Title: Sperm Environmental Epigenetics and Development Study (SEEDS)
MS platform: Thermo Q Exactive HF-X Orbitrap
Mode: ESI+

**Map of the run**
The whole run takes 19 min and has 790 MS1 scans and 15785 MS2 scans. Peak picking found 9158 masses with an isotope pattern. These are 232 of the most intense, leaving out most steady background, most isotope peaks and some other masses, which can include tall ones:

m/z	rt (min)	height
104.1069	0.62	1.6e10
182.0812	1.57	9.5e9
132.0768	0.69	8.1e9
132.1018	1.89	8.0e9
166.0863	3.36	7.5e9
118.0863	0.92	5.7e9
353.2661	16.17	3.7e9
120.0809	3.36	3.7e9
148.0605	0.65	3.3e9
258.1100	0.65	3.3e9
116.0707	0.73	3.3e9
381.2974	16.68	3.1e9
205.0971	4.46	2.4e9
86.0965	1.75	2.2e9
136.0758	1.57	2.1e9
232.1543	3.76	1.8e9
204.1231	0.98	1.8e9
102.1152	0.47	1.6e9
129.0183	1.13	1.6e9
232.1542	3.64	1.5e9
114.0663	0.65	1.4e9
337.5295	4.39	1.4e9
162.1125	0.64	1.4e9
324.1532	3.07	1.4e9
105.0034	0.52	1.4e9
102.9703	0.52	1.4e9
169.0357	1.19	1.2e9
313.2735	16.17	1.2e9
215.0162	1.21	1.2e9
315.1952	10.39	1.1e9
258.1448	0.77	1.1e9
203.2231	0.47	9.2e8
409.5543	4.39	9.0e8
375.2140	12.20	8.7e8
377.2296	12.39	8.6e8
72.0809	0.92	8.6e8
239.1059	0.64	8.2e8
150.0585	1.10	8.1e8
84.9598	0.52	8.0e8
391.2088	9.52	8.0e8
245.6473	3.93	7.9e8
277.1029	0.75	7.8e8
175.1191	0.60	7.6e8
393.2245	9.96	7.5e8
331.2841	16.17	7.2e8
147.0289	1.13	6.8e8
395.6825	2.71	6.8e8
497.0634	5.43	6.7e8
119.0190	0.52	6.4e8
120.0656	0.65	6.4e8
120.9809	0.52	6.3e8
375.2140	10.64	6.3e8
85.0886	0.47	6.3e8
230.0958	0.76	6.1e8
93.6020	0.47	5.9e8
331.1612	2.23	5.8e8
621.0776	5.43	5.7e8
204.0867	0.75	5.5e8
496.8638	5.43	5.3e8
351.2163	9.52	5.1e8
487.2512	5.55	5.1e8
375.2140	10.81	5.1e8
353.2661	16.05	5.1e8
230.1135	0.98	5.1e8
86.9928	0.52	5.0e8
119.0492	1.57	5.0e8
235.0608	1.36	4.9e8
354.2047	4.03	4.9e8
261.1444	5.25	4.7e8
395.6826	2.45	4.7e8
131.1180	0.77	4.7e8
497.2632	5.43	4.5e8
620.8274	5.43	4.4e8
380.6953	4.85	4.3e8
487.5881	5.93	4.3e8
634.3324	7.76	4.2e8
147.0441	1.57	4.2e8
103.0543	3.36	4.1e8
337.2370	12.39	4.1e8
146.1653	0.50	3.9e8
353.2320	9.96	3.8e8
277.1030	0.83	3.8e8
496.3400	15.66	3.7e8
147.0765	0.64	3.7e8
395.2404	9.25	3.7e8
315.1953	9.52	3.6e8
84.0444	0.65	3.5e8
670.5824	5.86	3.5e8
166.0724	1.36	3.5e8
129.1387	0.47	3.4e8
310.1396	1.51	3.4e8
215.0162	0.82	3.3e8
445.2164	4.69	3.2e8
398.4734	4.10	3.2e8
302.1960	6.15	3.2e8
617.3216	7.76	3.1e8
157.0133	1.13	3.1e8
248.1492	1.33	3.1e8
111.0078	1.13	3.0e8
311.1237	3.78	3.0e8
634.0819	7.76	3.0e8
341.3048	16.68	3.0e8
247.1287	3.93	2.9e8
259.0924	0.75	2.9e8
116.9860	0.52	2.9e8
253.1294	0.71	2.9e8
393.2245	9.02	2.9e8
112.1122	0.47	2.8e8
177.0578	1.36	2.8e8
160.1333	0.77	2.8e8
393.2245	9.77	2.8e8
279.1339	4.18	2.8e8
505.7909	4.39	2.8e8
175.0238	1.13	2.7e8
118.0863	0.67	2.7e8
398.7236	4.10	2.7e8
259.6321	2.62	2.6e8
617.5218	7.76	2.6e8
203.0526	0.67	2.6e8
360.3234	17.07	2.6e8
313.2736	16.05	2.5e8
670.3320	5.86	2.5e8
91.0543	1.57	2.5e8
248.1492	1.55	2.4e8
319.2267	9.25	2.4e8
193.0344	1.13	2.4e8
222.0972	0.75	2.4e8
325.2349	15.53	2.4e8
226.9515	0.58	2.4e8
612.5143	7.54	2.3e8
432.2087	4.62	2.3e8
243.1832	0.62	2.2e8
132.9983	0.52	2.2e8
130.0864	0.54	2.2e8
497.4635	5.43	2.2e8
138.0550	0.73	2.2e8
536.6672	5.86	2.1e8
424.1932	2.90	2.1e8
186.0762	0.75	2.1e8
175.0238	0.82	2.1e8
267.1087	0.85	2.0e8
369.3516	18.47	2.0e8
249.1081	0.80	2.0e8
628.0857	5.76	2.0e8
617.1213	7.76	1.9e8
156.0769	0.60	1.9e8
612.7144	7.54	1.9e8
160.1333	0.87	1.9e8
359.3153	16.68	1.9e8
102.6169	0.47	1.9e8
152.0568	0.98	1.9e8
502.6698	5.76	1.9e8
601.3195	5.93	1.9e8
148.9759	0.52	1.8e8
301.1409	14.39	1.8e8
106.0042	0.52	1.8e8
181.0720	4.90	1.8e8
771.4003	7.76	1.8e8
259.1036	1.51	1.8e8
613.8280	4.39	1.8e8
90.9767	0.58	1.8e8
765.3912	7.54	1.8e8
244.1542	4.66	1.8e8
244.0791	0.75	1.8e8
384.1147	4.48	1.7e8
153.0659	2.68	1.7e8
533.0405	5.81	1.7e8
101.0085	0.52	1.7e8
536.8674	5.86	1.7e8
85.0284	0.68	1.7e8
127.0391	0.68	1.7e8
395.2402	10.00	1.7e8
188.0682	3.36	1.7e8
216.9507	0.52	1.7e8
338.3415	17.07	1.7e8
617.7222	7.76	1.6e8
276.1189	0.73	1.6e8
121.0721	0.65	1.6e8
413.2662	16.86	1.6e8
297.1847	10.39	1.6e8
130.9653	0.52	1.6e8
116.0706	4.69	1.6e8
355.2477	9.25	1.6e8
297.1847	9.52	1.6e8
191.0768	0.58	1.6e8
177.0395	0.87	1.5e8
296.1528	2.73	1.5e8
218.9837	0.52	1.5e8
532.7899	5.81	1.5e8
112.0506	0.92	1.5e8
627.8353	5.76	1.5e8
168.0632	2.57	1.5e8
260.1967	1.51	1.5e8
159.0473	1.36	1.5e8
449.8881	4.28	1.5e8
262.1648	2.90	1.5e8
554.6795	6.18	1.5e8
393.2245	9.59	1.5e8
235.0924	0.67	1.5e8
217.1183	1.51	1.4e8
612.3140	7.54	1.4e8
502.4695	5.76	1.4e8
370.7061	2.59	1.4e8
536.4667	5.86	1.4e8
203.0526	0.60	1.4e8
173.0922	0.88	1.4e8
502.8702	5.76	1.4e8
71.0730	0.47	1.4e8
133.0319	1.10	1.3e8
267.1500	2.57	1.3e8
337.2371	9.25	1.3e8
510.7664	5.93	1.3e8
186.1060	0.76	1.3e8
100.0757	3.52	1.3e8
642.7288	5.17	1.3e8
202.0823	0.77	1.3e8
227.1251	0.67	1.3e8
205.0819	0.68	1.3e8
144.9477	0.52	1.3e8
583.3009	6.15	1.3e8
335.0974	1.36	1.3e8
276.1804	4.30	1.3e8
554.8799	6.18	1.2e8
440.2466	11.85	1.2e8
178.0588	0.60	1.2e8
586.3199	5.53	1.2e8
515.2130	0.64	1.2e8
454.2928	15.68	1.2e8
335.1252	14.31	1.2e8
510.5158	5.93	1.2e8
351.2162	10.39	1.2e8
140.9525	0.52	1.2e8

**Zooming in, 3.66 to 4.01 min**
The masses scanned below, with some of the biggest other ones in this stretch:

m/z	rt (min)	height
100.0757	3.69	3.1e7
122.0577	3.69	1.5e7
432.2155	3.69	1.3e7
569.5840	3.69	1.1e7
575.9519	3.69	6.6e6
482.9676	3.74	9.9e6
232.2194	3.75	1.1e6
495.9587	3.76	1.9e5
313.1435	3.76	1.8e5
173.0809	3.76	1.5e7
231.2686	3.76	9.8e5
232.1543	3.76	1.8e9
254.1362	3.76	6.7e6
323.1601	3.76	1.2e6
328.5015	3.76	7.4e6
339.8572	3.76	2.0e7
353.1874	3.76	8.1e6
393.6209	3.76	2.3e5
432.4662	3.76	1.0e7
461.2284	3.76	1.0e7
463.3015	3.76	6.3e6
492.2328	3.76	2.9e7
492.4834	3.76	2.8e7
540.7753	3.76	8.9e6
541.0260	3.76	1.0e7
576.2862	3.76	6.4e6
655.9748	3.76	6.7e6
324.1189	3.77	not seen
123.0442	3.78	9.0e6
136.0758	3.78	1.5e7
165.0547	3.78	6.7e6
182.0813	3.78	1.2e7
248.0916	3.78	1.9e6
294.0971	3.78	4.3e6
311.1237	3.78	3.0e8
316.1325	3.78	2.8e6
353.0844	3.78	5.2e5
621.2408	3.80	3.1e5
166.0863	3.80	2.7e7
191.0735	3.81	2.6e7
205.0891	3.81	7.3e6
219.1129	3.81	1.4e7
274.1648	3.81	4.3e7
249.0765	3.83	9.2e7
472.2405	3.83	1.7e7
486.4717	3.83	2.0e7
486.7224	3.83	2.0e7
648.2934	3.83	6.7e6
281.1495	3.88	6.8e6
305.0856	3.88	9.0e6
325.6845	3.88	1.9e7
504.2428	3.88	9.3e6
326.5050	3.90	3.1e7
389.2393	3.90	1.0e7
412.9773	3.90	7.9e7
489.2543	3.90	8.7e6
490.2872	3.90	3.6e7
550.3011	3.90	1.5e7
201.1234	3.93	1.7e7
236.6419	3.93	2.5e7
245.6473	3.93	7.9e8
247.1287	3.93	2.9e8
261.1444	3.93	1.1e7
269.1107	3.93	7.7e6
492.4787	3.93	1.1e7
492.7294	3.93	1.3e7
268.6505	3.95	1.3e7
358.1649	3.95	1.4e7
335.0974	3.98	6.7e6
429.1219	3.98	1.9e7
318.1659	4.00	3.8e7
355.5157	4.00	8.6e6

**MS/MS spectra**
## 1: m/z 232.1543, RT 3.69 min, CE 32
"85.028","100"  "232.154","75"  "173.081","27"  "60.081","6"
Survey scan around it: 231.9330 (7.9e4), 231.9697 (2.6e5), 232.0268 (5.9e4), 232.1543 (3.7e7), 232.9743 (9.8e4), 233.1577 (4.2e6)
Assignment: The ion is C11H22NO4+. (p = 1.00). Likely class: Fatty Acyls.
Peak assignments:
  232.154 C11H22NO4+ precursor
  173.081 C8H13O4+
  85.028 C4H5O2+
  60.081 C3H10N+

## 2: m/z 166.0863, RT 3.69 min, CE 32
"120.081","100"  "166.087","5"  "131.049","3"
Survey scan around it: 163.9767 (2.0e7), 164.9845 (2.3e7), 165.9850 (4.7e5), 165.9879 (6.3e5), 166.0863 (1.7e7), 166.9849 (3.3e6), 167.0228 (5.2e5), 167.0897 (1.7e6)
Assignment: Neutral formula C9H11NO2 ([M+H]+); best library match Phenylalanine, SMILES NC(Cc1ccccc1)C(=O)O. Compound class: Carboxylic acids and derivatives.
Peak assignments:
  166.087 C9H12NO2+ precursor
  131.049 C9H7O+
  120.081 C8H10N+

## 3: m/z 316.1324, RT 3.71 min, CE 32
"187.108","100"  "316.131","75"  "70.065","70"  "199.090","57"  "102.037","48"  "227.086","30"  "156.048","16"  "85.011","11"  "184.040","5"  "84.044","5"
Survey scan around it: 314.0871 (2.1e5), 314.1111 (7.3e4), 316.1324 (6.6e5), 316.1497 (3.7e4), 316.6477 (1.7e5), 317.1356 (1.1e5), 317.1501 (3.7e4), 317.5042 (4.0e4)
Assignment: Candidate ion formulas, none certain: C13H22N3O4S+ 0.68. If right, neutral C13H21N3O4S, [M+H]+. Under C13H22N3O4S+: fragment formulas: 227.086 C10H15N2O2S+, 199.090 C9H15N2OS+, 187.108 C8H15N2O3+, 156.048 C7H10NOS+, 102.037 C4H8NS+, 85.011 C4H5S+, 84.044 C4H6NO+, 70.065 C4H8N+. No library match.

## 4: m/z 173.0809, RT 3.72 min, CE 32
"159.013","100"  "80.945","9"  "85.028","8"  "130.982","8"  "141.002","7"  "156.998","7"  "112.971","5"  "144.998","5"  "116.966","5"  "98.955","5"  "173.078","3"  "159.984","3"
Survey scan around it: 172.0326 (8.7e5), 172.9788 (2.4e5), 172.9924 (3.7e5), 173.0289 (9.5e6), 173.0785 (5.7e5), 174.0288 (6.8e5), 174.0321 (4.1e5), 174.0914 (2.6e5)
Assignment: Elutes with scan 1, which has this ion among its fragments, so it may be a piece broken off in the ion source. Without that clue: The ion is C8H13O4+. A better scan would help confirm this. Much of the strong signal is not assigned to this ion. The spectrum may be mixed.

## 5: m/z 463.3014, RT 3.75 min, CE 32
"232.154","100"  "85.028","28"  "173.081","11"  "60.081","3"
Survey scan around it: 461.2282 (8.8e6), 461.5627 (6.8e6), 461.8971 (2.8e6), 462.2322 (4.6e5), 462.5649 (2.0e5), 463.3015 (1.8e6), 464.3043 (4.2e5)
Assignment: Elutes with scan 1, and the two masses fit one molecule, C11H21NO4, as [M+H]+ there and [2M+H]+ here. That would make the ion C22H43N2O8+.
Peak assignments:
  232.154 C11H22NO4+
  173.081 C8H13O4+
  85.028 C4H5O2+

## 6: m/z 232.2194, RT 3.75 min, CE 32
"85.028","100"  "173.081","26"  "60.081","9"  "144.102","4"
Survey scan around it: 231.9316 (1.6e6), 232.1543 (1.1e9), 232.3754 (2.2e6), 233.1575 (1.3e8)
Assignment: No formula scored well. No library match. The spectrum may be mixed.

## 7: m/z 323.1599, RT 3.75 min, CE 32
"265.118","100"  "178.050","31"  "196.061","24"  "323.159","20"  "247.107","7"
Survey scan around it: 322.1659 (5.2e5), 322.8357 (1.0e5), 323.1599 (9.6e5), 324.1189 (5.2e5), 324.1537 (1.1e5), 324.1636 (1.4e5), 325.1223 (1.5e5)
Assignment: Best ion formula, uncertain: C16H23N2O5+. (p = 0.64).
Peak assignments:
  323.159 C16H23N2O5+ precursor
  265.118 C13H17N2O4+
  247.107 C13H15N2O3+
  196.061 C9H10NO4+
  178.050 C9H8NO3+

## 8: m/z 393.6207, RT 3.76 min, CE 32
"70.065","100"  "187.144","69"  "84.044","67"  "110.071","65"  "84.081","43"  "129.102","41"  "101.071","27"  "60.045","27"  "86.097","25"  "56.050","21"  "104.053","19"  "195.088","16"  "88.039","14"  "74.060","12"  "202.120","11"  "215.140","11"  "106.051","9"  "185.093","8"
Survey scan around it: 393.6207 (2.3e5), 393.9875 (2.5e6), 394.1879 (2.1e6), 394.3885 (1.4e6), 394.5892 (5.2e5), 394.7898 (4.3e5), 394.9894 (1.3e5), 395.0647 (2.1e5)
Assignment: Fragments with one fitting formula: 129.102 C6H13N2O+, 110.071 C5H8N3+, 106.051 C3H8NO3+, 101.071 C4H9N2O+, 88.039 C3H6NO2+, 86.097 C5H12N+, 84.081 C5H10N+, 84.044 C4H6NO+, 74.060 C3H8NO+, 70.065 C4H8N+, 60.045 C2H6NO+, 56.050 C3H6N+. Often a marker: 110.071 (histidine immonium), 86.097 (leucine or isoleucine immonium), 84.081 (lysine or pipecolate immonium); isomers are possible. No formula scored well. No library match. The spectrum may be mixed.

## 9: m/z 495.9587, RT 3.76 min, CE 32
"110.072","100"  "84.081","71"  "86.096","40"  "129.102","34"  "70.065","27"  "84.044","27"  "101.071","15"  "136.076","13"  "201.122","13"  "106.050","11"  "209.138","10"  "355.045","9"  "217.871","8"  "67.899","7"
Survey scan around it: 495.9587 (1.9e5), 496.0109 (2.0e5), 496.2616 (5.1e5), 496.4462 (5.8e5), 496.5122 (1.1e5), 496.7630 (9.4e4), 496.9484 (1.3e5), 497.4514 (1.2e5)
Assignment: Fragments with one fitting formula: 136.076 C8H10NO+, 129.102 C6H13N2O+, 110.072 C5H8N3+, 106.050 C3H8NO3+, 101.071 C4H9N2O+, 86.096 C5H12N+, 84.081 C5H10N+, 84.044 C4H6NO+, 70.065 C4H8N+. Often a marker: 110.072 (histidine immonium), 86.096 (leucine or isoleucine immonium), 84.081 (lysine or pipecolate immonium); isomers are possible. No formula scored well. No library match. The spectrum may be mixed.

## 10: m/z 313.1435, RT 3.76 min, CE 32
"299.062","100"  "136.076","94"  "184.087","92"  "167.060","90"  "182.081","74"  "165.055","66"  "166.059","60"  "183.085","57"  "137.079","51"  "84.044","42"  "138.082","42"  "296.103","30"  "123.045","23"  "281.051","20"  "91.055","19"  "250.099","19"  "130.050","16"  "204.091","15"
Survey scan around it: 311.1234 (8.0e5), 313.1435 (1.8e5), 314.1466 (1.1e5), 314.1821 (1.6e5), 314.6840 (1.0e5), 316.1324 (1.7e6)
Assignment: Fragments with one fitting formula: 136.076 C8H10NO+, 123.045 C7H7O2+, 91.055 C7H7+, 84.044 C4H6NO+. Often a marker: 136.076 (tyrosine immonium), 91.055 (benzyl or tropylium), 84.044 (glutamate or glutamine fragment); isomers are possible. No formula scored well. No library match.

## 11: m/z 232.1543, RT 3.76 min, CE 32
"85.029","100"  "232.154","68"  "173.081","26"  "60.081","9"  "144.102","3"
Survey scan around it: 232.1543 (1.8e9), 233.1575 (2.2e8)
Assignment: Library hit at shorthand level: CAR 4:0 | C11H22NO4 | [M]+.
Peak assignments:
  232.154 C11H22NO4+ precursor
  173.081 C8H13O4+
  144.102 C7H14NO2+
  85.029 C4H5O2+
  60.081 C3H10N+

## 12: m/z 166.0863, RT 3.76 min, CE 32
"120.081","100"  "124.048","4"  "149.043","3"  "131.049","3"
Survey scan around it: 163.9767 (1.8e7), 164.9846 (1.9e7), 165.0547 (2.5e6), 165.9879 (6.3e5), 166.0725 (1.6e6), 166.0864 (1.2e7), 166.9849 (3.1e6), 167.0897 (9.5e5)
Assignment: Best structure, with high confidence: Phenylalanine, NC(Cc1ccccc1)C(=O)O (C9H11NO2, [M+H]+). (p = 0.92). Likely class: Carboxylic acids and derivatives.
Peak assignments:
  120.081 C8H10N+ phenylalanine immonium
Candidates for C9H11NO2 [M+H]+, with the chance of each:
  Phenylalanine, NC(Cc1ccccc1)C(=O)O, p=0.92
  other, p=0.08

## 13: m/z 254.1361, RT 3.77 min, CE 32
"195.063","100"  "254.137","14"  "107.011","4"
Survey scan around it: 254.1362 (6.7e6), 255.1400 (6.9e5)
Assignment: Elutes with scan 1, and together they fit one molecule, C11H21NO4, as [M+H]+ there and [M+Na]+ here. Tentatively the lipid CAR 4:0 (C11H21NO4, [M+Na]+). (p = 0.51).
Peak assignments:
  254.137 C11H21NNaO4+ precursor
  195.063 C8H12NaO4+

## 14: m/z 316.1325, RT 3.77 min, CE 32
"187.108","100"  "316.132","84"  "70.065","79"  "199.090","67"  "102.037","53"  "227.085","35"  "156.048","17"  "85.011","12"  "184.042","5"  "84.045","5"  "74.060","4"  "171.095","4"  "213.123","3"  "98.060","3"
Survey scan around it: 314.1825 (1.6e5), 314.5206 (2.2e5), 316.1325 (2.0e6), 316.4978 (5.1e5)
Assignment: C13H22N3O4S+ fits the precursor's mass; [M+H]+ of C13H21N3O4S. Structure not assigned.
Peak assignments:
  316.132 C13H22N3O4S+ precursor
  227.085 C10H15N2O2S+
  199.090 C9H15N2OS+
  187.108 C8H15N2O3+
  156.048 C7H10NOS+
  102.037 C4H8NS+
  85.011 C4H5S+
  84.045 C4H6NO+
  70.065 C4H8N+

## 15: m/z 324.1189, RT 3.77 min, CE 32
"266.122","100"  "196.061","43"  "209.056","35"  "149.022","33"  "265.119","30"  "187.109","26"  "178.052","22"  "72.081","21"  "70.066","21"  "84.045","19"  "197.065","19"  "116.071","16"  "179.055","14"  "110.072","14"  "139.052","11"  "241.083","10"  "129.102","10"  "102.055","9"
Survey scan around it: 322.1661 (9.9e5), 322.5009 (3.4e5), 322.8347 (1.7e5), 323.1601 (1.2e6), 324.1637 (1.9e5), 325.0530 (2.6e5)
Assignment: Likely formula C14H17N3O6 ([M+H]+, ion C14H18N3O6+). A better scan would help confirm this. (p = 0.77).
Peak assignments:
  265.119 C13H17N2O4+
  241.083 C10H13N2O5+
  209.056 C9H9N2O4+
  196.061 C9H10NO4+
  187.109 C8H15N2O3+
  179.055 C6H11O6+
  129.102 C6H13N2O+
  116.071 C5H10NO2+
  110.072 C5H8N3+
  102.055 C4H8NO2+
  84.045 C4H6NO+
  72.081 C4H10N+
  70.066 C4H8N+

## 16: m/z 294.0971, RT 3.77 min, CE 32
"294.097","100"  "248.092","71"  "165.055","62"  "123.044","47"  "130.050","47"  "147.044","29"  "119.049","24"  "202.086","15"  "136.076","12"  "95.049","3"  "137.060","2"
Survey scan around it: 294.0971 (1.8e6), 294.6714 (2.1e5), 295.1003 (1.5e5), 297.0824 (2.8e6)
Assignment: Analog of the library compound (O=C(O)C1CCCN1C(Cc1ccc(O)cc1)C(=O)O); mass difference +13.9793, +O -H2. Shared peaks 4, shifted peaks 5. Likely C14H15NO6, observed as [M+H]+. Suggests CH2 oxidized to a carbonyl. Treat the relationship as a lead only.
Peak assignments:
  294.097 C14H16NO6+ precursor
  248.092 C13H14NO4+
  202.086 C12H12NO2+
  165.055 C9H9O3+
  147.044 C9H7O2+
  130.050 C5H8NO3+
  123.044 C7H7O2+
  119.049 C8H7O+

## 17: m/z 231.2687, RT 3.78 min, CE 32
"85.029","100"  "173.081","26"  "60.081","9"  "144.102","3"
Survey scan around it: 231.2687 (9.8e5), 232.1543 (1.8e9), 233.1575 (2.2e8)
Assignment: No formula scored well. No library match. The spectrum may be mixed.

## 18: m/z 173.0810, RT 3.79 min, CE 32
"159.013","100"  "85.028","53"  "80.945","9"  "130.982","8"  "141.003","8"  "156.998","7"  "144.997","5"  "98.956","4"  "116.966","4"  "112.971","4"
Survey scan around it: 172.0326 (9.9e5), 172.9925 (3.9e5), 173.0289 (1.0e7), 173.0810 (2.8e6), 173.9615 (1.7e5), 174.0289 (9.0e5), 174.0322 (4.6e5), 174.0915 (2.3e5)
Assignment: Elutes with scan 11, which has this ion among its fragments, so it may be a piece broken off in the ion source. Without that clue: The ion is C8H13O4+. A better scan would help confirm this. Much of the strong signal is not assigned to this ion. The spectrum may be mixed.

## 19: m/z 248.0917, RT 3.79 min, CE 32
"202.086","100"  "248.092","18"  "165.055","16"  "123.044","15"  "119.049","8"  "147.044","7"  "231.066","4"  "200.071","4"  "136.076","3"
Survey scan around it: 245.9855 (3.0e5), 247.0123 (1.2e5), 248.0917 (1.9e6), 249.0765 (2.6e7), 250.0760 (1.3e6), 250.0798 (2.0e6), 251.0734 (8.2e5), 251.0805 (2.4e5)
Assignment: Appears at about the same time as scan 16, whose fragments include this mass, so it may be a piece broken off in the ion source. Going by this scan only: The ion is C13H14NO4+. (p = 0.95). Likely class: Carboxylic acids and derivatives.
Peak assignments:
  248.092 C13H14NO4+ precursor
  202.086 C12H12NO2+
  165.055 C9H9O3+
  147.044 C9H7O2+
  123.044 C7H7O2+
  119.049 C8H7O+

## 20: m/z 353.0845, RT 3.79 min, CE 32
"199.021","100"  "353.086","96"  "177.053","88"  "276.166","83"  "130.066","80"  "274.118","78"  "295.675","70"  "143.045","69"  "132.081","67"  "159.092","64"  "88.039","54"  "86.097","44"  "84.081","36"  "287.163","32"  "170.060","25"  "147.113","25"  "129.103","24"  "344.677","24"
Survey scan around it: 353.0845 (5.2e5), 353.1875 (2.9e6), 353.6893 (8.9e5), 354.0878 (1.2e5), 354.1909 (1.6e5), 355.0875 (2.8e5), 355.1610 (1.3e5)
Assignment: Losses from the precursor: C6H8O6 to 177.053. Fragments with one fitting formula: 159.092 C10H11N2+, 147.113 C6H15N2O2+, 143.045 C5H7N2O3+, 132.081 C9H10N+, 129.103 C6H13N2O+, 88.039 C3H6NO2+, 86.097 C5H12N+, 84.081 C5H10N+. Often a marker: 159.092 (tryptophan immonium), 86.097 (leucine or isoleucine immonium), 84.081 (lysine or pipecolate immonium); isomers are possible. No formula scored well. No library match. The spectrum may be mixed.

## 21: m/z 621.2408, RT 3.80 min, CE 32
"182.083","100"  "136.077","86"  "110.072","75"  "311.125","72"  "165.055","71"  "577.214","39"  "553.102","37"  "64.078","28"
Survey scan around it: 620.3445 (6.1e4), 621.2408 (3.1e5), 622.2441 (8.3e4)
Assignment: Tentatively Glutamyltyrosine, NC(CCC(=O)NC(Cc1ccc(O)cc1)C(=O)O)C(=O)O or a related isomer (C14H18N2O6, [2M+H]+). Another ion of the same compound would help confirm this. (p = 0.58).
Peak assignments:
  577.214 C26H33N4O11+
  311.125 C14H19N2O6+
  182.083 C12H10N2+•
  165.055 C9H9O3+
  136.077 C8H10NO+
  110.072 C5H8N3+

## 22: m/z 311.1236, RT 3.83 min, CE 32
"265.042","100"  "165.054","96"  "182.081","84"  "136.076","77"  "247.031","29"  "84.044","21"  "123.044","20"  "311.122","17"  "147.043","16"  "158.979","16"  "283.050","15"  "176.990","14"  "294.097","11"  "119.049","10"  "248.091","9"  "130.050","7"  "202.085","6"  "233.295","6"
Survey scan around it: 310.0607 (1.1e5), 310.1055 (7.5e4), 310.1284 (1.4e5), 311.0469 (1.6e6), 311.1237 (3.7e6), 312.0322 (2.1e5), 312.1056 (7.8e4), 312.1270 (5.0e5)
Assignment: Likely Glutamyltyrosine, NC(CCC(=O)NC(Cc1ccc(O)cc1)C(=O)O)C(=O)O (C14H18N2O6, [M+H]+). (p = 0.85). Likely class: Carboxylic acids and derivatives.
Peak assignments:
  311.122 C14H19N2O6+ precursor
  294.097 C14H16NO6+
  182.081 C9H12NO3+ (*NC(Cc1ccc(O)cc1)C(=O)O)
  165.054 C9H9O3+ (*C(Cc1ccc(O)cc1)C(=O)O)
  136.076 C8H10NO+ tyrosine immonium
  130.050 C5H8NO3+ (*C(=O)CCC(N)C(=O)O)
  123.044 C7H7O2+
  119.049 C8H7O+
  84.044 C4H6NO+
Candidates for C14H18N2O6 [M+H]+, with the chance of each:
  Glutamyltyrosine, NC(CCC(=O)NC(Cc1ccc(O)cc1)C(=O)O)C(=O)O, p=0.85
  other, p=0.15

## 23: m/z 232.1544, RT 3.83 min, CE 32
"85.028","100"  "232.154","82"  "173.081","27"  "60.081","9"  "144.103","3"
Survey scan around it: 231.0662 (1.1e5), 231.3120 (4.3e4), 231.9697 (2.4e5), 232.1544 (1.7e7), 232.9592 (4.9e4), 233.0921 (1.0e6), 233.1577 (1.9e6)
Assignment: Comes out with scan 13, and together they fit one molecule, C11H21NO4, as [M+Na]+ there and [M+H]+ here. From this scan alone: Lipid CAR 4:0 (C11H22NO4, [M]+), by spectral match. Belongs to acylcarnitine.
Peak assignments:
  232.154 C11H22NO4+ precursor
  173.081 C8H13O4+
  144.103 C7H14NO2+
  85.028 C4H5O2+
  60.081 C3H10N+

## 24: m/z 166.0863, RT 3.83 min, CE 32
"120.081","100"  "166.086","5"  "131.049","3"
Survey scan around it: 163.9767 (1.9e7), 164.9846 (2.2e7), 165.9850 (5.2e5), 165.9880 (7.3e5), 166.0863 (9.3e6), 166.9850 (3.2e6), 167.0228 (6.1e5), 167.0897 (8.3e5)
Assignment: Phenylalanine, C9H11NO2, [M+H]+, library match (level 2). SMILES NC(Cc1ccccc1)C(=O)O.
Peak assignments:
  166.086 C9H12NO2+ precursor
  131.049 C9H7O+
  120.081 C8H10N+

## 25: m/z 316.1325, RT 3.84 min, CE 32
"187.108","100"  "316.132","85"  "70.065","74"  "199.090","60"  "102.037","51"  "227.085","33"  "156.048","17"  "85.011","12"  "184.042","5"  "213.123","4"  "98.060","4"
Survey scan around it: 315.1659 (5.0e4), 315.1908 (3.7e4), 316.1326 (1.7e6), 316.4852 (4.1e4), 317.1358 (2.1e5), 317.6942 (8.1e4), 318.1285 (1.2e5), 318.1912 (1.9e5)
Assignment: Candidate ion formulas, none certain: C13H22N3O4S+ 0.86. If right, neutral C13H21N3O4S, [M+H]+. Under C13H22N3O4S+: fragments: 227.085 C10H15N2O2S+, 199.090 C9H15N2OS+, 187.108 C8H15N2O3+, 184.042 C8H10NO2S+, 156.048 C7H10NOS+, 102.037 C4H8NS+, 85.011 C4H5S+, 70.065 C4H8N+. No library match.

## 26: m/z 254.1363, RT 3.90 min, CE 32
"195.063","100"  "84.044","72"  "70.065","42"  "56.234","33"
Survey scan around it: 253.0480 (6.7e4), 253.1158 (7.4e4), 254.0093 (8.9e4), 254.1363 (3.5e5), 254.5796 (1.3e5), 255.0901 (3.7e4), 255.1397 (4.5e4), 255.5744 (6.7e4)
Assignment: This mass peaks at the same time as that of scan 1, and together they fit one molecule, C11H21NO4, as [M+H]+ there and [M+Na]+ here. The ion is then C11H21NNaO4+.
Peak assignments:
  195.063 C8H12NaO4+
  84.044 C4H6NO+
  70.065 C4H8N+

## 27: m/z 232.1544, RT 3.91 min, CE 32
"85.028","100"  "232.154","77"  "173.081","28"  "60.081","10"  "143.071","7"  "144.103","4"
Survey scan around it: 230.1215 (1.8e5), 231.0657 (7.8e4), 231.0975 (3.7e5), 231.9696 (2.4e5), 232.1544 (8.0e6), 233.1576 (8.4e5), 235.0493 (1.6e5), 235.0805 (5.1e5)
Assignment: Comes out with scan 13, and together they fit one molecule, C11H21NO4, as [M+Na]+ there and [M+H]+ here. From this scan alone: C11H22NO4, seen as [M]+: CAR 4:0. Compound class: acylcarnitine.
Peak assignments:
  232.154 C11H22NO4+ precursor
  173.081 C8H13O4+
  144.103 C7H14NO2+
  85.028 C4H5O2+
  60.081 C3H10N+

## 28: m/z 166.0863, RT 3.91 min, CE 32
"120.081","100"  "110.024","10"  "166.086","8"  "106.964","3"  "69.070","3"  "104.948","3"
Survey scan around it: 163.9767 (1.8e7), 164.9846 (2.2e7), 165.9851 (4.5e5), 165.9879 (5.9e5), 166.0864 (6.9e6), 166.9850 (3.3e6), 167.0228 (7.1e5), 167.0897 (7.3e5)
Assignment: C9H11NO2, seen as [M+H]+. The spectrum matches Phenylalanine, NC(Cc1ccccc1)C(=O)O (MSI level 2). Belongs to Organic acids and derivatives > Carboxylic acids and derivatives.
Peak assignments:
  166.086 C9H12NO2+ precursor
  120.081 C8H10N+

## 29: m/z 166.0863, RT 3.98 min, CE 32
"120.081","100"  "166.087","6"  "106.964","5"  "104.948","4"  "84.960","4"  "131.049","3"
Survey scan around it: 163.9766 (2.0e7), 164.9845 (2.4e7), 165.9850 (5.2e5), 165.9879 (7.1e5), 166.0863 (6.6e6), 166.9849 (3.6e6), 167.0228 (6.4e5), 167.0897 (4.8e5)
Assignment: [M+H]+, C9H11NO2, NC(Cc1ccccc1)C(=O)O, Phenylalanine [level 2].
Peak assignments:
  166.087 C9H12NO2+ precursor
  131.049 C9H7O+
  120.081 C8H10N+

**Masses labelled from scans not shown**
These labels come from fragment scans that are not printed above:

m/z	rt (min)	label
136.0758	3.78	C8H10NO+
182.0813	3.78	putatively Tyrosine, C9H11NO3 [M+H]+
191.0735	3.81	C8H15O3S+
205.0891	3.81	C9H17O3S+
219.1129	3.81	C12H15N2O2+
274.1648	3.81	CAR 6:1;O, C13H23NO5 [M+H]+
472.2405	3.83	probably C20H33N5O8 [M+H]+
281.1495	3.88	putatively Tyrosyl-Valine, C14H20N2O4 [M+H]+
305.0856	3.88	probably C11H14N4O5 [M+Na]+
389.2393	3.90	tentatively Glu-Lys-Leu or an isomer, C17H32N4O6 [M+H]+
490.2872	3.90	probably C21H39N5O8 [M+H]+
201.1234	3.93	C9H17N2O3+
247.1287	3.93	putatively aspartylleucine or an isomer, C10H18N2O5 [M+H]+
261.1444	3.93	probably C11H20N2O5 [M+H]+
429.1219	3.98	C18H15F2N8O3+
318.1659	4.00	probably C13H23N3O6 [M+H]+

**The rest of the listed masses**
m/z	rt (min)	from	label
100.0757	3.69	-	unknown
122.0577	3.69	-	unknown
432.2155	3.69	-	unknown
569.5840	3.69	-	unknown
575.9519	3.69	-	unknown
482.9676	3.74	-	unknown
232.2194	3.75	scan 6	unknown
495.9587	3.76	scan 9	unknown
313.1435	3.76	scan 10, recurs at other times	unknown (perhaps background, or a peak's tail)
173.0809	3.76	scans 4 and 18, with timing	C8H13O4+, probably an in-source fragment of the molecule that gives 232.1543 (putatively CAR 4:0)
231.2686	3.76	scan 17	unknown
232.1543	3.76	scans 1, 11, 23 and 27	putatively CAR 4:0, C11H22NO4 [M]+
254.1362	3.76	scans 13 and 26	tentatively CAR 4:0, C11H21NO4 [M+Na]+
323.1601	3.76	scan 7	tentatively C16H23N2O5+
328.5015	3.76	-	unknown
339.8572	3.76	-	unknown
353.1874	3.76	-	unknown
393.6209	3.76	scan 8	unknown
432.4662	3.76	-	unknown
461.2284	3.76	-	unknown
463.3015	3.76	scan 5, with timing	probably [2M+H]+ of the molecule that gives 254.1362 (tentatively CAR 4:0)
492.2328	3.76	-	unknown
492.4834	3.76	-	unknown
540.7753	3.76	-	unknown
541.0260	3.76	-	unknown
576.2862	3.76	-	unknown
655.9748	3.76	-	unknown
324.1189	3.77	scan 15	probably C14H17N3O6 [M+H]+ (not in the survey scan, so doubtful)
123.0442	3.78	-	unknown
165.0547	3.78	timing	probably [M+H-NH3]+ of the molecule that gives 182.0813 (putatively Tyrosine)
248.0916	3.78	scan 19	C13H14NO4+
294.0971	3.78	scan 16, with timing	probably [M+H-NH3]+ of the molecule that gives 311.1237 (likely Glutamyltyrosine)
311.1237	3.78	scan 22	likely Glutamyltyrosine, C14H18N2O6 [M+H]+
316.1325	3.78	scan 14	probably C13H21N3O4S [M+H]+
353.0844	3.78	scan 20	unknown
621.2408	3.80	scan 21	tentatively Glutamyltyrosine or an isomer, C14H18N2O6 [2M+H]+
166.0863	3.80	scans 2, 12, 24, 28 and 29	putatively Phenylalanine, C9H11NO2 [M+H]+
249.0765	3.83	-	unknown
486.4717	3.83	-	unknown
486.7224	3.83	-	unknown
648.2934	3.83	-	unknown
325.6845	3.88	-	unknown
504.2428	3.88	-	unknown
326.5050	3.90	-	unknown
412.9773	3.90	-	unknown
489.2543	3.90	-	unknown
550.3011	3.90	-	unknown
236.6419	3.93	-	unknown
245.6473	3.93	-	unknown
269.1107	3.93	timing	probably [M+Na]+ of the molecule that gives 247.1287 (putatively aspartylleucine or an isomer)
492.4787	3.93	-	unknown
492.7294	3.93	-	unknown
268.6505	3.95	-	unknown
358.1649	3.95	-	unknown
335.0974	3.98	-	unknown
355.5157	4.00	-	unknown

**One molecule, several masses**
- At 3.76 min, 2 masses probably come from one molecule, putatively CAR 4:0 (C11H22NO4): 232.1543 [M]+ and 173.0809 fragment.
- At 3.76 min, 2 masses probably come from one molecule, tentatively CAR 4:0 (C11H21NO4): 254.1362 [M+Na]+ and 463.3015 [2M+H]+.
- At 3.78 min, 2 masses probably come from one molecule, likely Glutamyltyrosine (C14H18N2O6): 311.1237 [M+H]+ and 294.0971 [M+H-NH3]+.
- At 3.78 min, 2 masses probably come from one molecule, putatively Tyrosine (C9H11NO3): 182.0813 [M+H]+ and 165.0547 [M+H-NH3]+.
- At 3.93 min, 2 masses probably come from one molecule, putatively aspartylleucine or an isomer (C10H18N2O5): 247.1287 [M+H]+ and 269.1107 [M+Na]+.